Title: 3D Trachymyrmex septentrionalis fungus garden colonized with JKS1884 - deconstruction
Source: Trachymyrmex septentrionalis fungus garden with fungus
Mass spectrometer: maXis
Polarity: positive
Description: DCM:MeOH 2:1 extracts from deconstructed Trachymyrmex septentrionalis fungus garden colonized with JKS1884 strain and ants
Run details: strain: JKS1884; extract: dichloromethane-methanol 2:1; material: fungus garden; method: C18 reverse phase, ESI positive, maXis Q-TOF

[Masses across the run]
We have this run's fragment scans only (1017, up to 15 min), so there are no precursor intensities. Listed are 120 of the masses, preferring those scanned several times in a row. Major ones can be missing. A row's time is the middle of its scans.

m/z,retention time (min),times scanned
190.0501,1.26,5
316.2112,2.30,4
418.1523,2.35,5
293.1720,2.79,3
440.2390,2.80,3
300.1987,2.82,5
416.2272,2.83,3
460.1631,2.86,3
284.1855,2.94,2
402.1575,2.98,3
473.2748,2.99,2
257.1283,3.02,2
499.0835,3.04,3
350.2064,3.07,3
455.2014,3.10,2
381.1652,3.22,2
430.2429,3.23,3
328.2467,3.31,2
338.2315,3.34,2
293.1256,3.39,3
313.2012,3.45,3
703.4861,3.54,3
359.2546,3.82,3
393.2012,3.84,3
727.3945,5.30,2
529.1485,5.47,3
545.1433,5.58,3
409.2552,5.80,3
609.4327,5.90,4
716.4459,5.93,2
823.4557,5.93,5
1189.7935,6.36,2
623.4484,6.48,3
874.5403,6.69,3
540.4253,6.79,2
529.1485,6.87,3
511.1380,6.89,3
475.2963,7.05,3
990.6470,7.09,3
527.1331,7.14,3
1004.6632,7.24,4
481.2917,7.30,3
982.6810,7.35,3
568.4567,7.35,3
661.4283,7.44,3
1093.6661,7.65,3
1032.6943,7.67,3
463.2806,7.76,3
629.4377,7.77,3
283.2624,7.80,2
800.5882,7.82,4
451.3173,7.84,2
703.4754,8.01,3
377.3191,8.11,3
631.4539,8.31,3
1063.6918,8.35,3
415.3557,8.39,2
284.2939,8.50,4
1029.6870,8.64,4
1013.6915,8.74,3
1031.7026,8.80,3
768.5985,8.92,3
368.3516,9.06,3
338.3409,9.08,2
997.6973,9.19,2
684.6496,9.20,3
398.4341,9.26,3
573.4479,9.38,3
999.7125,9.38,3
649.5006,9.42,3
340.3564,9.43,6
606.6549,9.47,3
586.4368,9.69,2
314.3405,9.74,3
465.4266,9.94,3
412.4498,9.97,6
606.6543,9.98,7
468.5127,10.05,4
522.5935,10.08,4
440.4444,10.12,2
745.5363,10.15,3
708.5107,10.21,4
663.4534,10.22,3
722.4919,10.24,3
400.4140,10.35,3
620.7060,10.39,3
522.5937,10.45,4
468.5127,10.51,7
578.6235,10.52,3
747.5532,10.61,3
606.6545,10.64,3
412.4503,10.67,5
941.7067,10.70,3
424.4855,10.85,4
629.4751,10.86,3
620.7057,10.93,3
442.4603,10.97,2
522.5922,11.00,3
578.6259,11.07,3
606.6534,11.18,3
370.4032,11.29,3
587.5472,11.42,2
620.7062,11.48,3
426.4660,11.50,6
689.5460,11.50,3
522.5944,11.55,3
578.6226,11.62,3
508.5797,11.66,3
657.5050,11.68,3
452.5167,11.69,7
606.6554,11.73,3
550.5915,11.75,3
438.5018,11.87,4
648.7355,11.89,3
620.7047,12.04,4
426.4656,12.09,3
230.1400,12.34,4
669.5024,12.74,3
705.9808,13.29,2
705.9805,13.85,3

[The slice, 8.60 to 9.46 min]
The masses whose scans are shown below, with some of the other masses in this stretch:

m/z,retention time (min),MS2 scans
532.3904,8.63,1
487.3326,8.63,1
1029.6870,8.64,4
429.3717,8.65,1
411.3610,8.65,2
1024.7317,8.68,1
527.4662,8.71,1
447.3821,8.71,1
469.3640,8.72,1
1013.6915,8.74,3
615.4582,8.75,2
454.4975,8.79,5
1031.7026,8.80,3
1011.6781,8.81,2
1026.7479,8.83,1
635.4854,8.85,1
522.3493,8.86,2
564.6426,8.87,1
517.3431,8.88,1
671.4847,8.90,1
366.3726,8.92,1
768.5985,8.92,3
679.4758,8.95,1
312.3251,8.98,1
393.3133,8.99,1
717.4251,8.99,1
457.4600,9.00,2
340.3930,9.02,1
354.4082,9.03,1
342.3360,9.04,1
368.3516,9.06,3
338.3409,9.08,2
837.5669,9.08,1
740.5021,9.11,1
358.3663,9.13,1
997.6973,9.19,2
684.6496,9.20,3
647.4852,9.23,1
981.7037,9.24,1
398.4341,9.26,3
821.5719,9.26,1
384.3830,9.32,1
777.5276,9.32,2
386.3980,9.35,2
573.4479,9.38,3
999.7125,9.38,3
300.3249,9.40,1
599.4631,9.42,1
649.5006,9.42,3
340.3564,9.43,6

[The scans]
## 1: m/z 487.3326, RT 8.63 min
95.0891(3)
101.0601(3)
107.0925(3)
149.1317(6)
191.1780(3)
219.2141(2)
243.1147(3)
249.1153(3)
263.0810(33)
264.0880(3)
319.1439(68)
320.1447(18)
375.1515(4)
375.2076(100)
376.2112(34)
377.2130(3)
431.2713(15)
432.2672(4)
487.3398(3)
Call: Tentative composition C30H48O3P+. A better scan would help confirm this.

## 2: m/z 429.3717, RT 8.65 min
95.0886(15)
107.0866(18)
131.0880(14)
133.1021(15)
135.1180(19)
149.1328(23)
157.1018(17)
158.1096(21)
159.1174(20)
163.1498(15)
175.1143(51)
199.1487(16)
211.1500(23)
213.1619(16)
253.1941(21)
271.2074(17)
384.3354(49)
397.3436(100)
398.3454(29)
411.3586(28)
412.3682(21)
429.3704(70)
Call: C29H49O2+; most likely C29H48O2 as [M+H]+. No structure assigned.

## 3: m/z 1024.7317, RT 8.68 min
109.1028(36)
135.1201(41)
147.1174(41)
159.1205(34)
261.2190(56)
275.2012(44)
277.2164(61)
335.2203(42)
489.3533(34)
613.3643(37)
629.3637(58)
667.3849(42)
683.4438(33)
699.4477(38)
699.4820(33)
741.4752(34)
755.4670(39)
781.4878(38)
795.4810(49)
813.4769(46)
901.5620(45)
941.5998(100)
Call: Low-mass fragments fit 147.1174 C11H15+.

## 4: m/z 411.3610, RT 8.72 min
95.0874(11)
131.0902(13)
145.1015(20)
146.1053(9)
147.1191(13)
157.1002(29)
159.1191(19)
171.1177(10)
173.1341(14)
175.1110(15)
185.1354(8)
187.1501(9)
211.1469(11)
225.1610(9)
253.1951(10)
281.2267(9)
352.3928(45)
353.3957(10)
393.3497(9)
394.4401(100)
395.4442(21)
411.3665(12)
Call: Tentative composition C29H47O+. Another ion of the same compound would help confirm this. Much of the strong signal is not assigned to this ion.

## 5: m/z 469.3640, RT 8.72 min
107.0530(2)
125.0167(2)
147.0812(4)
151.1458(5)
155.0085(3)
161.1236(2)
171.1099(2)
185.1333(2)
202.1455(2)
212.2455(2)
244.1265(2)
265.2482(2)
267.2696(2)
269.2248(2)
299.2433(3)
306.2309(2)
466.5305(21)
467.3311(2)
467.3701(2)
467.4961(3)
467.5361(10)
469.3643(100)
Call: The ion is C29H50NaO3+. Another ion of the same compound would help confirm this.

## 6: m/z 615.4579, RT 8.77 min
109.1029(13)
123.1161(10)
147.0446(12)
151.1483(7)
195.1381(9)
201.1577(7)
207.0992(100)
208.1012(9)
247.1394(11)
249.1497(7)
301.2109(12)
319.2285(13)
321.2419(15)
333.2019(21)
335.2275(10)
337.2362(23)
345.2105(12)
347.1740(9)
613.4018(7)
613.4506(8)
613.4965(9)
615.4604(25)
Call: Tentative composition C36H64NaO6+. Estimated probability 0.69.
Peaks: 123.1161 = C9H15+; 147.0446 = C9H7O2+; 151.1483 = C11H19+; 195.1381 = C12H19O2+; 207.0992 = C10H16NaO3+; 249.1497 = C15H21O3+; 319.2285 = C20H31O3+; 615.4604 = C36H64NaO6+ precursor

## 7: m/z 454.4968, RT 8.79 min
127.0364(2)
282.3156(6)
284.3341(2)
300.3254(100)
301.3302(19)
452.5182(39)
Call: Tentative composition C30H64NO+. Estimated probability 0.81.
Peaks: 282.3156 = C19H40N+; 300.3254 = C19H42NO+

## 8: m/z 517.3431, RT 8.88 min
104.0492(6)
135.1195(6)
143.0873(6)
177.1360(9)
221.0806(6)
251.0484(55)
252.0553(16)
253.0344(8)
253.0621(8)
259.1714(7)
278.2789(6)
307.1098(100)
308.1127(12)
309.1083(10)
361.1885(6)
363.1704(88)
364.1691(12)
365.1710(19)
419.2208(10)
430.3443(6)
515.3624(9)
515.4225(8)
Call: C31H50O4P+; most likely C31H49O4P as [M+H]+. No structure assigned. Estimated probability 0.88. Class: Organic phosphoric acids and derivatives.
Peaks: 252.0553 = C12H13O4P+•; 253.0621 = C12H14O4P+; 307.1098 = C16H20O4P+; 363.1704 = C20H28O4P+
Chance of each structure for C31H49O4P [M+H]+: CC(C)OP(=O)(Oc1ccc(C(C)(C)C)cc1C(C)(C)C)Oc1ccc(C(C)(C)C)cc1C(C)(C)C (in silico): 0.14; CCCOP(=O)(Oc1ccc(C(C)(C)C)cc1C(C)(C)C)Oc1ccc(C(C)(C)C)cc1C(C)(C)C (in silico): 0.06; something else: 0.80

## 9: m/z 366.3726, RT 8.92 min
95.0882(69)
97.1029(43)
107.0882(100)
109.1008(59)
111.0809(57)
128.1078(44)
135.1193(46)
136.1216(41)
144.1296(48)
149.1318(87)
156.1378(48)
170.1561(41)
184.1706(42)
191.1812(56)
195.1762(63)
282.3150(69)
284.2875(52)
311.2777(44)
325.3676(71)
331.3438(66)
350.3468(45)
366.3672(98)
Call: Low-mass fragments fit 149.1318 C11H17+, 128.1078 C7H14NO+, 111.0809 C7H11O+, 109.1008 C8H13+.

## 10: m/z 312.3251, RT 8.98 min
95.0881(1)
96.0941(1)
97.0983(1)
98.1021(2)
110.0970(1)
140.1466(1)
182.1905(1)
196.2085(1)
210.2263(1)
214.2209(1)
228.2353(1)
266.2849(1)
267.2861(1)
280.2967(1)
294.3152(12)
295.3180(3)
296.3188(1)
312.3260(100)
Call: C20H42NO+; most likely C20H41NO as [M+H]+. No structure assigned. Estimated probability 0.78.
Peaks: 110.0970 = C7H12N+; 182.1905 = C12H24N+; 266.2849 = C18H36N+ (C2H6O lost); 294.3152 = C20H40N+ (H2O lost); 312.3260 = C20H42NO+ precursor

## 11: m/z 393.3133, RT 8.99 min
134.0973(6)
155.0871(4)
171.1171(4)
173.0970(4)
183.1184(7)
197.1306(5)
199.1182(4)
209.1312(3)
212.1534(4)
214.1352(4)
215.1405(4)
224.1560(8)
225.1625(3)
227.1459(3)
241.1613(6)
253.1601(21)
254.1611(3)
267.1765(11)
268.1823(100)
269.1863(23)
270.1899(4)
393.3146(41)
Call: Tentative composition C28H41O+. A better scan would help confirm this. Estimated probability 0.75.
Peaks: 171.1171 = C13H15+; 253.1601 = C18H21O+; 268.1823 = C19H24O+•; 393.3146 = C28H41O+ precursor
Chance of each structure: 1alpha,25-dihydroxyvitamin D2, C=C1C(=CC=C2CCCC3(C)C2CCC3C(C)C=CC(C)C(C)(C)O)CC(O)CC1O as [M+H-2H2O]+: 0.14; ergosta-7,9(11),22-trien-3beta,5beta,6beta-triol, CC(C)C(C)C=CC(C)C1CCC2C3=CC(O)C4(O)CC(O)CCC4(C)C3=CCC21C as [M+H-2H2O]+: 0.04; C=C(C=CC(C)C1CCC2C3=CC=C4CCCCC4(C)C3CCC21C)C(C)C=O as [M+H]+: 0.03; something else: 0.79

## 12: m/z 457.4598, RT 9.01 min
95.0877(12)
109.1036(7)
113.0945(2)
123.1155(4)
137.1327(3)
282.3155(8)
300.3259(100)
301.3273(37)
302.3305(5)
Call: Tentative composition C29H61O3+. A better scan would help confirm this. Much of the strong signal is not assigned to this ion.

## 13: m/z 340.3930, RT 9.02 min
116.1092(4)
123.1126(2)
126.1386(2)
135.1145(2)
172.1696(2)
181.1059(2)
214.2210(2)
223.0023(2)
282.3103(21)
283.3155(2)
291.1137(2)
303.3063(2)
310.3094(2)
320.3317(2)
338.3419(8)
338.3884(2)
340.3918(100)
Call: Tentative composition C23H50N+. A better scan would help confirm this.

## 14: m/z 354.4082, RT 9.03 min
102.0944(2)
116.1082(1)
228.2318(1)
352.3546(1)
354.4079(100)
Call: Tentative composition C24H52N+. A better scan would help confirm this.

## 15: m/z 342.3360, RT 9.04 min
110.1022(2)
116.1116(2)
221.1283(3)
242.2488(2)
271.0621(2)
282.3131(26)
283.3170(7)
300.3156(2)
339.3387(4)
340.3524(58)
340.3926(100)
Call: Tentative composition C21H44NO2+. Much of the strong signal is not assigned to this ion.

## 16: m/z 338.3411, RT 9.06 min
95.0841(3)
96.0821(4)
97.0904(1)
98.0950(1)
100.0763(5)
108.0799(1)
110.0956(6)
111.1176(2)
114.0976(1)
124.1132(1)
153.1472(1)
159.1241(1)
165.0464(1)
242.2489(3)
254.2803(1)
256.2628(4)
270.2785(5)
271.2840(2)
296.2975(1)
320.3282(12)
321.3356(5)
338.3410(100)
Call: Tentative composition C22H44NO+.

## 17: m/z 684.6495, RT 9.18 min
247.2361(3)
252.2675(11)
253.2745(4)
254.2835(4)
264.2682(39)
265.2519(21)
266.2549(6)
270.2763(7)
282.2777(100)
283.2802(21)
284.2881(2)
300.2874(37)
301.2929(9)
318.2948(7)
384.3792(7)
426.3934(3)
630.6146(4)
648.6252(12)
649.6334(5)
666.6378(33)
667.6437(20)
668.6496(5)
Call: Tentative composition C42H86NO5+. A better scan would help confirm this.

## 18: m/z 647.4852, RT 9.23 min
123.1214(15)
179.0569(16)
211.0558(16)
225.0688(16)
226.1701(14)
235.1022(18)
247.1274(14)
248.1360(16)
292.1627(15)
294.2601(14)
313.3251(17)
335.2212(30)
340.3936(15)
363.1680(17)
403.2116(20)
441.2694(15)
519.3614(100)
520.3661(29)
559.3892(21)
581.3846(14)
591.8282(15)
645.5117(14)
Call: No confident match or formula.

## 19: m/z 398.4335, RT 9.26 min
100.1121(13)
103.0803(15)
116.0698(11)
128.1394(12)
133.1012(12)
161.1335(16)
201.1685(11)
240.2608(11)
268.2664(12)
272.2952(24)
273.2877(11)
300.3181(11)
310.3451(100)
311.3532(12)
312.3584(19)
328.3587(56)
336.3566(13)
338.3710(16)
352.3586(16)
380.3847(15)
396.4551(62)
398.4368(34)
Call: Tentative composition C26H56NO+. A better scan would help confirm this.

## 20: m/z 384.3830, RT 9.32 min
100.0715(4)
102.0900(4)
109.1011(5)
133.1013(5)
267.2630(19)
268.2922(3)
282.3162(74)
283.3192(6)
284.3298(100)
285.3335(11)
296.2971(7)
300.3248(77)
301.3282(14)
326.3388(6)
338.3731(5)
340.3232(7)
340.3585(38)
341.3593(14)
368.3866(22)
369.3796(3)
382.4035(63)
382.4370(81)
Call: Tentative composition C24H50NO2+. A better scan would help confirm this. Estimated probability 0.82.
Peaks: 109.1011 = C8H13+; 133.1013 = C10H13+; 282.3162 = C19H40N+; 284.3298 = C19H42N+; 300.3248 = C19H42NO+ (C5H8O lost); 340.3232 = C21H42NO2+ (C3H8 lost); 340.3585 = C22H46NO+ (C2H4O lost)

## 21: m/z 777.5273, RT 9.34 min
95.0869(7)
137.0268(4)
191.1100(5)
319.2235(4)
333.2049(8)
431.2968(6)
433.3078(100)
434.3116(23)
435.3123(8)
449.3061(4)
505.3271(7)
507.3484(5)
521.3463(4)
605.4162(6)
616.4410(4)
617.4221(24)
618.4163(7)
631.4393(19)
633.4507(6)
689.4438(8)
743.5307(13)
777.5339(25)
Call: Tentative composition C43H78KO9+. Another ion of the same compound would help confirm this. Estimated probability 0.53.
Peaks: 333.2049 = C20H29O4+; 433.3078 = C25H46KO3+; 505.3271 = C28H50KO5+; 521.3463 = C30H49O7+; 605.4162 = C34H62KO6+; 633.4507 = C36H66KO6+; 777.5339 = C43H78KO9+ precursor

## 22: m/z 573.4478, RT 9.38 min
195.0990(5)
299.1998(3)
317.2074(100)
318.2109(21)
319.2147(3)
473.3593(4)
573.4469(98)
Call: Tentative composition C34H62NaO5+. Estimated probability 0.76.
Peaks: 195.0990 = C9H16NaO3+; 317.2074 = C18H30NaO3+; 473.3593 = C28H50NaO4+; 573.4469 = C34H62NaO5+ precursor

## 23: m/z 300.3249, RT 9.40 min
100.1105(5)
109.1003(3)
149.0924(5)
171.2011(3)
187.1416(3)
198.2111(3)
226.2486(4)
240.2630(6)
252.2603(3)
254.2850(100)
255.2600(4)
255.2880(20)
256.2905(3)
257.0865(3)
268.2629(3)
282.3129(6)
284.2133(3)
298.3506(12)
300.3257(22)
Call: Tentative composition C19H42NO+. May be an in-source fragment. Estimated probability 0.69.
Peaks: 254.2850 = C17H36N+ (C2H6O lost); 300.3257 = C19H42NO+ precursor

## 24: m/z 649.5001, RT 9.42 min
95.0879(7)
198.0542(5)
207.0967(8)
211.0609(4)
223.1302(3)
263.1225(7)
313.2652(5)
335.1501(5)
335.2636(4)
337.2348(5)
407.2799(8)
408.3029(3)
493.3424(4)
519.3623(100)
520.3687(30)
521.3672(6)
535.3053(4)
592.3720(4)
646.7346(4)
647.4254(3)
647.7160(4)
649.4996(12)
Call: Tentative composition C37H70NaO7+. A better scan would help confirm this.

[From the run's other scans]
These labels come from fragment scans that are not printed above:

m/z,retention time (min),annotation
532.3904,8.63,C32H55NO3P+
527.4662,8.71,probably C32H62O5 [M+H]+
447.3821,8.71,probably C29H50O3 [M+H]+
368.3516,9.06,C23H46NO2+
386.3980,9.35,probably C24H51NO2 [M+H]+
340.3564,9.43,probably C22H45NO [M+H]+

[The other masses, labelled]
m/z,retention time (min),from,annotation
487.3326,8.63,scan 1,tentatively C30H48O3P+
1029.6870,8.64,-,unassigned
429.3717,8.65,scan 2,probably C29H48O2 [M+H]+
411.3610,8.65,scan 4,tentatively C29H47O+ (the spectrum may be mixed)
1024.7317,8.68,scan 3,unassigned
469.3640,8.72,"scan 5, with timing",probably [M+Na]+ of the molecule that gives 447.3821 (C29H50O3)
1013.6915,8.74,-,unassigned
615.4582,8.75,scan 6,tentatively C36H64NaO6+
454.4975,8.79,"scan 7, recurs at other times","tentatively C30H64NO+ (perhaps background, or a peak's tail)"
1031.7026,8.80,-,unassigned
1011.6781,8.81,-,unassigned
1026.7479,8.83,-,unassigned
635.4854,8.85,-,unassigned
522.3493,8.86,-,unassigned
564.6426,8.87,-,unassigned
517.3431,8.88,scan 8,probably C31H49O4P [M+H]+
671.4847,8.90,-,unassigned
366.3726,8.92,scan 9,unassigned
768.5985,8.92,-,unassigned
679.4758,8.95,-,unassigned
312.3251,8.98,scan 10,probably C20H41NO [M+H]+
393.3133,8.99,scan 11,tentatively C28H41O+
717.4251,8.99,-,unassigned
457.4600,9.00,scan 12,tentatively C29H61O3+ (the spectrum may be mixed)
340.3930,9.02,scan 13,tentatively C23H50N+
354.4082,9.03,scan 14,tentatively C24H52N+
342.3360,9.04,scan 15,tentatively C21H44NO2+ (the spectrum may be mixed)
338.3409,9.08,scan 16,tentatively C22H44NO+
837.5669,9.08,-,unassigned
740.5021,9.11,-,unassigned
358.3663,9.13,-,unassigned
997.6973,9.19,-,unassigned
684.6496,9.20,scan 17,tentatively C42H86NO5+
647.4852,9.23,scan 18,unassigned
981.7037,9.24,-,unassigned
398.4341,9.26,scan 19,tentatively C26H56NO+
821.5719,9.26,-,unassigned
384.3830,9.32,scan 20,tentatively C24H50NO2+
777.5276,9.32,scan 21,tentatively C43H78KO9+
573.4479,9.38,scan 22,tentatively C34H62NaO5+
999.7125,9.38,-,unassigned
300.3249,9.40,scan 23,tentatively C19H42NO+
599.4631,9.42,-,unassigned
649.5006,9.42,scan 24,tentatively C37H70NaO7+

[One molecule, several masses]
- At 8.71 min, 2 masses probably come from one molecule, C29H50O3: 447.3821 [M+H]+ and 469.3640 [M+Na]+.